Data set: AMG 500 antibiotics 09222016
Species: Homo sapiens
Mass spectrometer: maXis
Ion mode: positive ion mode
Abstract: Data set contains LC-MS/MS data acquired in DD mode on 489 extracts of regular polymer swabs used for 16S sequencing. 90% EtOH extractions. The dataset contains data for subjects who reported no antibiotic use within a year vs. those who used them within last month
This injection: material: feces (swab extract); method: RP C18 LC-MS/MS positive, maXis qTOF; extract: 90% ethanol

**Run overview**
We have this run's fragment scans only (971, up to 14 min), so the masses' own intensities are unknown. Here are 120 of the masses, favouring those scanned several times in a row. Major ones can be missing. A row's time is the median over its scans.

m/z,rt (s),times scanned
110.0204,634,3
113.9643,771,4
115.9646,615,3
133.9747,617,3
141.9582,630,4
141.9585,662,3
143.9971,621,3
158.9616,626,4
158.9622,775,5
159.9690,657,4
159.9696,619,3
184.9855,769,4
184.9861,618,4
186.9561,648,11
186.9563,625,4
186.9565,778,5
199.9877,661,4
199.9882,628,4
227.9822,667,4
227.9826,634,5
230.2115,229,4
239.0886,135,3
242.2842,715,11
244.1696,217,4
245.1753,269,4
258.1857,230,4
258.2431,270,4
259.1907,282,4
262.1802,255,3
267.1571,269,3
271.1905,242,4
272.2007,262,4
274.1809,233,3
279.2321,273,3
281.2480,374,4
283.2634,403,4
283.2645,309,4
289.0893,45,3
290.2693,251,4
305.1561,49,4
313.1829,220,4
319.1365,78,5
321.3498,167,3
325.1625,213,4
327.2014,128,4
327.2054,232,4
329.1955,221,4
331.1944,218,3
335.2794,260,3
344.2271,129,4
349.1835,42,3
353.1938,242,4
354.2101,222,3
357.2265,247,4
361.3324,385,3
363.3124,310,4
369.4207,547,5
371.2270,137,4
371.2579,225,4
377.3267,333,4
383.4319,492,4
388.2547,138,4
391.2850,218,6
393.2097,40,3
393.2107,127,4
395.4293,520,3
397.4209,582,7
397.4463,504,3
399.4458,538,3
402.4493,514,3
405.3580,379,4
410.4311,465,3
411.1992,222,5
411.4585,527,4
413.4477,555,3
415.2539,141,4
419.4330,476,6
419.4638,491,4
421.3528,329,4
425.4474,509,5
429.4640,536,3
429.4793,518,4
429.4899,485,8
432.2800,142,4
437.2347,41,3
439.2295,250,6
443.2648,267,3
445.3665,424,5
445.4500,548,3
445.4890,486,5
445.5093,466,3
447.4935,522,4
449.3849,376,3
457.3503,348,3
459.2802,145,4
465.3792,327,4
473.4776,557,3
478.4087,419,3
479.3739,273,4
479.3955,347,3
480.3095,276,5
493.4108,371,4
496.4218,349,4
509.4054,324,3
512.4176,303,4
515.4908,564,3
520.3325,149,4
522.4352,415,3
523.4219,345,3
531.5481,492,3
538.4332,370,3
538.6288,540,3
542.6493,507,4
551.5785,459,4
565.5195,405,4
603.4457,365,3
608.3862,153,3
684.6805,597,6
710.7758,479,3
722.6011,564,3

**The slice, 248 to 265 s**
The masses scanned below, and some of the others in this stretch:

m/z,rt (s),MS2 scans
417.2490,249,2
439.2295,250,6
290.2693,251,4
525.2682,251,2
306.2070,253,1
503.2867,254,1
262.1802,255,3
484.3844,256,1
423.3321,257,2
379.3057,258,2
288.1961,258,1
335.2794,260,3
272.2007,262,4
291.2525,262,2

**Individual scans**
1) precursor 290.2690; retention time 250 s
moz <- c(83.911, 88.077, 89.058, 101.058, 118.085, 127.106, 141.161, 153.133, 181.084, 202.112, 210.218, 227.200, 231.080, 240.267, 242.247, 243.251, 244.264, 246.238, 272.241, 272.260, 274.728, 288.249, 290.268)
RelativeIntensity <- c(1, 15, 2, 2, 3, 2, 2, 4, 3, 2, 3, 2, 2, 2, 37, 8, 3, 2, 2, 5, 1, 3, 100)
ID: The ion is C16H36NO3+. This scan alone may not settle the call.
Assigned peaks: 88.077 = C4H10NO+; 227.200 = C14H27O2+; 242.247 = C15H32NO+ (loss of CH4O2); 244.264 = C15H34NO+ (loss of CH2O2); 290.268 = precursor

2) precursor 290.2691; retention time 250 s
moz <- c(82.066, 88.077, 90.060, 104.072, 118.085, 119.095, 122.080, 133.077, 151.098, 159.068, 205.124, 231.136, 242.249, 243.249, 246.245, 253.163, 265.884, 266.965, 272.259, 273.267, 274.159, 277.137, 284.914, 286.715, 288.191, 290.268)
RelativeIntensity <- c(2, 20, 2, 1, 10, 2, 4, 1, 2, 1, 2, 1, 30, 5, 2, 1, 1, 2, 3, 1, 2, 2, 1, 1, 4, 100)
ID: The ion is C16H36NO3+. This scan alone may not settle the call.
Assigned peaks: 82.066 = C5H8N+; 88.077 = C4H10NO+; 122.080 = C4H12NO3+; 242.249 = C15H32NO+ (loss of CH4O2); 272.259 = C16H34NO2+ (loss of H2O); 290.268 = precursor

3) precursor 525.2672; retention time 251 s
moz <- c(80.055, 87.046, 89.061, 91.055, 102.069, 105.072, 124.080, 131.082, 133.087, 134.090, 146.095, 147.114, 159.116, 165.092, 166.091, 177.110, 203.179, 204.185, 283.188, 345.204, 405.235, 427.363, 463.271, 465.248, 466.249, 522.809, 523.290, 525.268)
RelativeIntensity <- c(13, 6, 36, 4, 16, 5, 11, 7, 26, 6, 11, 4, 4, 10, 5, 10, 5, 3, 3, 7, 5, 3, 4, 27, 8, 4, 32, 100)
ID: Ion formula probably C25H42NaO10+. This ion alone may not settle the call.

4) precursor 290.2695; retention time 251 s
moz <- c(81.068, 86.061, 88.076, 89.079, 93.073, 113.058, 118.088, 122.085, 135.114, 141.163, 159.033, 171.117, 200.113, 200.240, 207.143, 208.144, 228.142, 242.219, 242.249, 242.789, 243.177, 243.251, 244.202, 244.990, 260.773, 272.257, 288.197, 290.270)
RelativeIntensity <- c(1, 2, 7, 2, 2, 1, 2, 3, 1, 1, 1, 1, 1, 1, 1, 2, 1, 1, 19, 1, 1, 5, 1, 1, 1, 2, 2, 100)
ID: Likely formula C16H35NO3 ([M+H]+, ion C16H36NO3+). This scan alone may not settle the call.
Assigned peaks: 88.076 = C4H10NO+; 242.249 = C15H32NO+ (loss of CH4O2); 272.257 = C16H34NO2+ (loss of H2O); 290.270 = precursor

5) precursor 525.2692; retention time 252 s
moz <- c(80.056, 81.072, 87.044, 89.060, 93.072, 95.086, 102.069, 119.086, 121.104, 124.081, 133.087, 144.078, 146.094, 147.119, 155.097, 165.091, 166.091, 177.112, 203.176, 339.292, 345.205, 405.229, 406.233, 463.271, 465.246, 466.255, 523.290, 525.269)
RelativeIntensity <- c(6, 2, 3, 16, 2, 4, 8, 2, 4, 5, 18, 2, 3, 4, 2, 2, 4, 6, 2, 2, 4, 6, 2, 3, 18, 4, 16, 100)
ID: Ion formula probably C25H42NaO10+. This ion alone may not settle the call.

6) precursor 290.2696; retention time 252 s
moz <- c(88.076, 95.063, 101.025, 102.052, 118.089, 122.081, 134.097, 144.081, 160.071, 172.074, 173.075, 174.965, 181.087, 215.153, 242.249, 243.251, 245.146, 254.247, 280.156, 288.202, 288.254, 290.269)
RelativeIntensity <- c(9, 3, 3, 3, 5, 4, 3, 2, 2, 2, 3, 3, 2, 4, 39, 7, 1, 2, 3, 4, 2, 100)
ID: Ion formula probably C16H36NO3+. This scan alone may not settle the call.

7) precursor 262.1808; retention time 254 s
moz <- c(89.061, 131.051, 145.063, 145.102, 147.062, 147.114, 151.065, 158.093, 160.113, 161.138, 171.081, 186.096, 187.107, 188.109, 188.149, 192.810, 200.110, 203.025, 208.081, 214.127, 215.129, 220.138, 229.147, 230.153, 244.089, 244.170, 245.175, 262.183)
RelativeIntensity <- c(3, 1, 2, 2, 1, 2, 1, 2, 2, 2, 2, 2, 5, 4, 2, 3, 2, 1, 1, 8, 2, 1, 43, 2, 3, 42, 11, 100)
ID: Neutral losses: H2O to 244.170. Candidate ion formulas, none certain: C16H24NO2+ 0.94. The first would be C16H23NO2 as [M+H]+. Under C16H24NO2+: fragment formulas: 244.170 C16H22NO+, 230.153 C15H20NO+, 145.102 C11H13+.

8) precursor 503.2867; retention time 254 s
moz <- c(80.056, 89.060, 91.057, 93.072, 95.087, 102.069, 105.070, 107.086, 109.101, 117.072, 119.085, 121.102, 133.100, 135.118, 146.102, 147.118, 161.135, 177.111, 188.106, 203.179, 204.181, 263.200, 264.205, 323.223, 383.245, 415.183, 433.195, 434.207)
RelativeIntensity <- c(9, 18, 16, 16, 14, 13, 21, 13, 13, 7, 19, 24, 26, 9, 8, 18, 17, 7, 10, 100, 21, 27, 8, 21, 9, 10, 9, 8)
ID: Neutral losses: C6H12O6 to 323.223. Fragments with one fitting formula: 135.118 C10H15+, 121.102 C9H13+, 119.085 C9H11+, 109.101 C8H13+, 107.086 C8H11+, 105.070 C8H9+, 95.087 C7H11+, 89.060 C4H9O2+. Often a marker: 89.060 (polyethylene glycol unit); isomers are possible.

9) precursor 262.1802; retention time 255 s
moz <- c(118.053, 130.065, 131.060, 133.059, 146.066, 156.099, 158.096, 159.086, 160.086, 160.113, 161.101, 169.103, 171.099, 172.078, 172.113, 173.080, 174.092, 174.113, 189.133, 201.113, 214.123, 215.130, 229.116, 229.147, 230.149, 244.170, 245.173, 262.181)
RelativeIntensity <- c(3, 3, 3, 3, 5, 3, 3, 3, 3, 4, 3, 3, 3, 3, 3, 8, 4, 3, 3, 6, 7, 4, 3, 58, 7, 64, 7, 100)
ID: Likely formula C16H23NO2 ([M+H]+, ion C16H24NO2+).
Structure candidates for C16H23NO2 [M+H]+, most likely first: 0.05 Cc1c(C(O)C(C)C)cc2c(c1C)NC(=O)C2(C)C; 0.04 CCc1cc(C(O)C(C)C)cc2c1NC(=O)C2(C)C; 0.03 CCc1cc(C(O)C(C)C)cc2c1NC(=O)C2CC; 0.88 not listed
Assigned peaks: 130.065 = C9H8N+; 158.096 = C11H12N+; 174.092 = C11H12NO+ (loss of C5H12O); 214.123 = C14H16NO+; 229.147 = C15H19NO+•; 244.170 = C16H22NO+ (loss of H2O); 262.181 = precursor

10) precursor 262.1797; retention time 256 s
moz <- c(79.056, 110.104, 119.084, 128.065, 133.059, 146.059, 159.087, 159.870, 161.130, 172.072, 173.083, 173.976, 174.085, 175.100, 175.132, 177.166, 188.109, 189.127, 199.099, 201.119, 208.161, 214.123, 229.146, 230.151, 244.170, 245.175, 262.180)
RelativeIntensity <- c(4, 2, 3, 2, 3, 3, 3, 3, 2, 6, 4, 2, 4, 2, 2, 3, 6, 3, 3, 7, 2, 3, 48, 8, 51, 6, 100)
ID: The ion is C16H24NO2+. This scan alone may not settle the call.
Assigned peaks: 146.059 = C9H8NO+; 189.127 = C13H17O+ (loss of C3H7NO); 214.123 = C14H16NO+; 229.146 = C15H19NO+•; 244.170 = C16H22NO+ (loss of H2O); 262.180 = precursor

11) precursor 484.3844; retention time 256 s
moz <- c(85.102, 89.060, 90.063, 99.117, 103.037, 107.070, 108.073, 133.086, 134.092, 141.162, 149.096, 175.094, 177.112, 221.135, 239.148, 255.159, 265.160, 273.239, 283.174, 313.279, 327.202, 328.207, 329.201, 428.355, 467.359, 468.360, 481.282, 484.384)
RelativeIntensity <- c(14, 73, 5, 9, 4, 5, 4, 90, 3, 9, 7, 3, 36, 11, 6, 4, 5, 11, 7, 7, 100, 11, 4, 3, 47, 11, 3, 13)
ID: Tentatively CCCCCCCCCCOCCOCCOCCOCCOCCOCCOCCO or a related isomer (C24H50O8, [M+NH4]+). Likely class: Organooxygen compounds.
Assigned peaks: 85.102 = C6H13+; 89.060 = C4H9O2+; 99.117 = C7H15+; 107.070 = C4H11O3+; 133.086 = C6H13O3+; 149.096 = C10H13O+; 177.112 = C8H17O4+; 239.148 = C10H23O6+; 283.174 = C12H27O7+; 327.202 = C14H31O8+; 467.359 = C24H51O8+ (loss of NH3); 484.384 = precursor

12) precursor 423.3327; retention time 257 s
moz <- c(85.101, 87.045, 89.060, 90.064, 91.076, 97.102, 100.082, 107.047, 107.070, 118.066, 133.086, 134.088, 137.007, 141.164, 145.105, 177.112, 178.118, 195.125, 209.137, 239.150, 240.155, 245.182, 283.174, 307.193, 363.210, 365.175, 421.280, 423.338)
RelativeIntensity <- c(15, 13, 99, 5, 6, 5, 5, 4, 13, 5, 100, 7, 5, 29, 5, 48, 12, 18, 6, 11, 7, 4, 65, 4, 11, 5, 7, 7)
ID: Tentatively CCCCCCCCCCOCCOCCOCCOCCOCCOCCO or a related isomer (C22H46O7, [M+H]+). Likely class: Organooxygen compounds.
Assigned peaks: 85.101 = C6H13+; 89.060 = C4H9O2+; 91.076 = C4H11O2+; 97.102 = C7H13+; 107.070 = C4H11O3+; 133.086 = C6H13O3+; 137.007 = C3H5O6+; 141.164 = C10H21+; 177.112 = C8H17O4+; 209.137 = C9H21O5+; 239.150 = C10H23O6+; 283.174 = C12H27O7+

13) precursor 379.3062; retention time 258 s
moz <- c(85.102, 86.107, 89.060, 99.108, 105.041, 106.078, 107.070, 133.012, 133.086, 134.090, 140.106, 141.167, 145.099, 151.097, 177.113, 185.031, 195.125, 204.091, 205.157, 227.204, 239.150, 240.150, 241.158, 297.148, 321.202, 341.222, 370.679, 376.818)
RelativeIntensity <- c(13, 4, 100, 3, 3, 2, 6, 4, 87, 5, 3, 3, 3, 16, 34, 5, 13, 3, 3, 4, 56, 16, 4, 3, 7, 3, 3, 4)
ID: Likely formula C20H42O6 ([M+H]+, ion C20H43O6+). Likely class: Organooxygen compounds.
Structure candidates for C20H42O6 [M+H]+, most likely first: 0.43 2-[2-[2-[2-(2-decoxyethoxy)ethoxy]ethoxy]ethoxy]ethanol, CCCCCCCCCCOCCOCCOCCOCCOCCO; 0.17 CCCCCCCCC(C)OCCOCCOCCOCCOCCO; 0.04 CCCCCCC(C)CCOCCOCCOCCOCCOCCO; 0.36 not listed
Assigned peaks: 85.102 = C6H13+; 89.060 = C4H9O2+; 107.070 = C4H11O3+; 133.086 = C6H13O3+; 151.097 = C6H15O4+; 177.113 = C8H17O4+; 239.150 = C10H23O6+

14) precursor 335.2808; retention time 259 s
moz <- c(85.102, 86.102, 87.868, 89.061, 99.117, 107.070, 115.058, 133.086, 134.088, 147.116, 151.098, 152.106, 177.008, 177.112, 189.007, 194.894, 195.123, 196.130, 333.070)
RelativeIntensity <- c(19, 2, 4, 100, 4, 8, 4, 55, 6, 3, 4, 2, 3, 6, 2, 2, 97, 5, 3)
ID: Tentatively 2-[2-[2-(2-decoxyethoxy)ethoxy]ethoxy]ethanol, CCCCCCCCCCOCCOCCOCCOCCO or a related isomer (C18H38O5, [M+H]+). Likely class: Organooxygen compounds.
Assigned peaks: 85.102 = C6H13+; 107.070 = C4H11O3+; 195.123 = C8H19O5+

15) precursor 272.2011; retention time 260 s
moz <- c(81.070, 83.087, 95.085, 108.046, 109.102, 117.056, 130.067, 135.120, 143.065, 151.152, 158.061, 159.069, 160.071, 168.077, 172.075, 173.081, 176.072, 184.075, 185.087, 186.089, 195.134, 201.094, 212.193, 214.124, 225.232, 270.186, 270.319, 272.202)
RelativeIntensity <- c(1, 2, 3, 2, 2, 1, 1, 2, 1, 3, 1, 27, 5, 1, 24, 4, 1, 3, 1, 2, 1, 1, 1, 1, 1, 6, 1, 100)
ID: Tentatively 2-Nonylquinolin-4(1h)-One, CCCCCCCCCc1cc(=O)c2ccccc2[nH]1 (C18H25NO, [M+H]+). Likely class: Quinolines and derivatives.
Structure candidates for C18H25NO [M+H]+, most likely first: 0.62 2-Nonylquinolin-4(1h)-One, CCCCCCCCCc1cc(=O)c2ccccc2[nH]1; 0.04 3-methyl-2-octyl-1H-quinolin-4-one, CCCCCCCCc1[nH]c2ccccc2c(=O)c1C; 0.34 not listed
Assigned peaks: 95.085 = C7H11+; 159.069 = C10H9NO+•; 172.075 = C11H10NO+; 214.124 = C14H16NO+ (loss of C4H10); 272.202 = precursor

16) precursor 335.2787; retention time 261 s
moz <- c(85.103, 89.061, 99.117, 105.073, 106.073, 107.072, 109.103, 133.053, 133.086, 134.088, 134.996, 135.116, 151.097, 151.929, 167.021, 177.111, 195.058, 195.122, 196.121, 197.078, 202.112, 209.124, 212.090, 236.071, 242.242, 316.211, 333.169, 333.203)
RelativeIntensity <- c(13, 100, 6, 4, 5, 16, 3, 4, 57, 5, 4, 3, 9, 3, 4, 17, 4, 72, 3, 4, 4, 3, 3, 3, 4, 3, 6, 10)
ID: The ion is C18H39O5+. Likely class: Organooxygen compounds.
Assigned peaks: 99.117 = C7H15+; 151.097 = C6H15O4+; 195.122 = C8H19O5+

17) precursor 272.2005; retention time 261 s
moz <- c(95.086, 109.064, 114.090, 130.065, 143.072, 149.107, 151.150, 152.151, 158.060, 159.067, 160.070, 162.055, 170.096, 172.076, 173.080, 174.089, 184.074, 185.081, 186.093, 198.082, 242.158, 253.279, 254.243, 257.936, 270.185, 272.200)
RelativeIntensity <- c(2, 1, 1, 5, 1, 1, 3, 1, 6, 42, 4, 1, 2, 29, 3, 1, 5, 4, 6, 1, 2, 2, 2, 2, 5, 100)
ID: Tentatively 2-Nonylquinolin-4(1h)-One, CCCCCCCCCc1cc(=O)c2ccccc2[nH]1 (C18H25NO, [M+H]+). Likely class: Quinolines and derivatives.
Structure candidates for C18H25NO [M+H]+, most likely first: 0.63 2-Nonylquinolin-4(1h)-One, CCCCCCCCCc1cc(=O)c2ccccc2[nH]1; 0.04 3-methyl-2-octyl-1H-quinolin-4-one, CCCCCCCCc1[nH]c2ccccc2c(=O)c1C; 0.33 not listed
Assigned peaks: 95.086 = C7H11+; 130.065 = C9H8N+; 158.060 = C10H8NO+; 159.067 = C10H9NO+•; 172.076 = C11H10NO+; 272.200 = precursor

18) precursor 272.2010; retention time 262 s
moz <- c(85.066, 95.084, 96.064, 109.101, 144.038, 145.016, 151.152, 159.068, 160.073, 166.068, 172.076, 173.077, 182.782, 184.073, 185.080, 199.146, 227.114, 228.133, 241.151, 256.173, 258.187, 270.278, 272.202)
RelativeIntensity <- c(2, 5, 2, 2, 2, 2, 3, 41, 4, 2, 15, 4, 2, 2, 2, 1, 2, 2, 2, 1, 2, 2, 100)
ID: Tentatively 2-Nonylquinolin-4(1h)-One, CCCCCCCCCc1cc(=O)c2ccccc2[nH]1 or a related isomer (C18H25NO, [M+H]+). This scan alone may not settle the call.
Structure candidates for C18H25NO [M+H]+, most likely first: 0.31 2-Nonylquinolin-4(1h)-One, CCCCCCCCCc1cc(=O)c2ccccc2[nH]1; 0.69 not listed
Assigned peaks: 159.068 = C10H9NO+•; 172.076 = C11H10NO+; 272.202 = precursor

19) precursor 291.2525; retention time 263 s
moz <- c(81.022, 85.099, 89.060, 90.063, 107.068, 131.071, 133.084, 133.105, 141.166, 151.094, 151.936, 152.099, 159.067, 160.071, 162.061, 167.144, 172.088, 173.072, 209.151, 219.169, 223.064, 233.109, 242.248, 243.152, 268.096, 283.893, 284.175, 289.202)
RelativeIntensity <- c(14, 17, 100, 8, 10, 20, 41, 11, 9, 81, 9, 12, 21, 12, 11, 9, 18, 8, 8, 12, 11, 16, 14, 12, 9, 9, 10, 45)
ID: Likely formula C16H34O4 ([M+H]+, ion C16H35O4+). Much of the strong signal is not assigned to this ion.

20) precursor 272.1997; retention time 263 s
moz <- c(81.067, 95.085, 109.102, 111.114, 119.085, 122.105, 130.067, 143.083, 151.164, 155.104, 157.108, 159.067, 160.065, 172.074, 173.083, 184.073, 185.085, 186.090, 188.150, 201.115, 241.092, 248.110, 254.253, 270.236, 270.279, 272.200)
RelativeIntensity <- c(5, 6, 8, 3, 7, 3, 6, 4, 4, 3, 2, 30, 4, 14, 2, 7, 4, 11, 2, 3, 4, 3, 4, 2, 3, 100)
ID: Tentatively 2-Nonylquinolin-4(1h)-One, CCCCCCCCCc1cc(=O)c2ccccc2[nH]1 or a related isomer (C18H25NO, [M+H]+).

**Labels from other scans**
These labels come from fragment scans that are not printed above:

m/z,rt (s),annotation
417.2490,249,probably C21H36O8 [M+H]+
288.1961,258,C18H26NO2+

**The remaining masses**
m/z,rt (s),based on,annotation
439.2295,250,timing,probably [M+Na]+ of the molecule that gives 417.2490 (C21H36O8)
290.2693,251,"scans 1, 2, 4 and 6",probably C16H35NO3 [M+H]+
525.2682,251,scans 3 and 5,tentatively C25H42NaO10+
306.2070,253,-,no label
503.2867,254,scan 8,no label
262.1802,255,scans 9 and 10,probably C16H23NO2 [M+H]+
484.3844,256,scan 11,"tentatively CCCCCCCCCCOCCOCCOCCOCCOCCOCCOCCO or an isomer, C24H50O8 [M+NH4]+, usually a lab contaminant"
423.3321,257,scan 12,"tentatively CCCCCCCCCCOCCOCCOCCOCCOCCOCCO or an isomer, C22H46O7 [M+H]+, usually a lab contaminant"
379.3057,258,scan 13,probably C20H42O6 [M+H]+
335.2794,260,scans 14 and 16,"tentatively 2-[2-[2-(2-decoxyethoxy)ethoxy]ethoxy]ethanol or an isomer, C18H38O5 [M+H]+, usually a lab contaminant"
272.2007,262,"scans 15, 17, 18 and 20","tentatively 2-Nonylquinolin-4(1h)-One, C18H25NO [M+H]+"
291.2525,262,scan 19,probably C16H34O4 [M+H]+ (the spectrum may be mixed)

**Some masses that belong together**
- At 249 s, 2 masses probably come from one molecule, C21H36O8: 417.2490 [M+H]+ and 439.2295 [M+Na]+.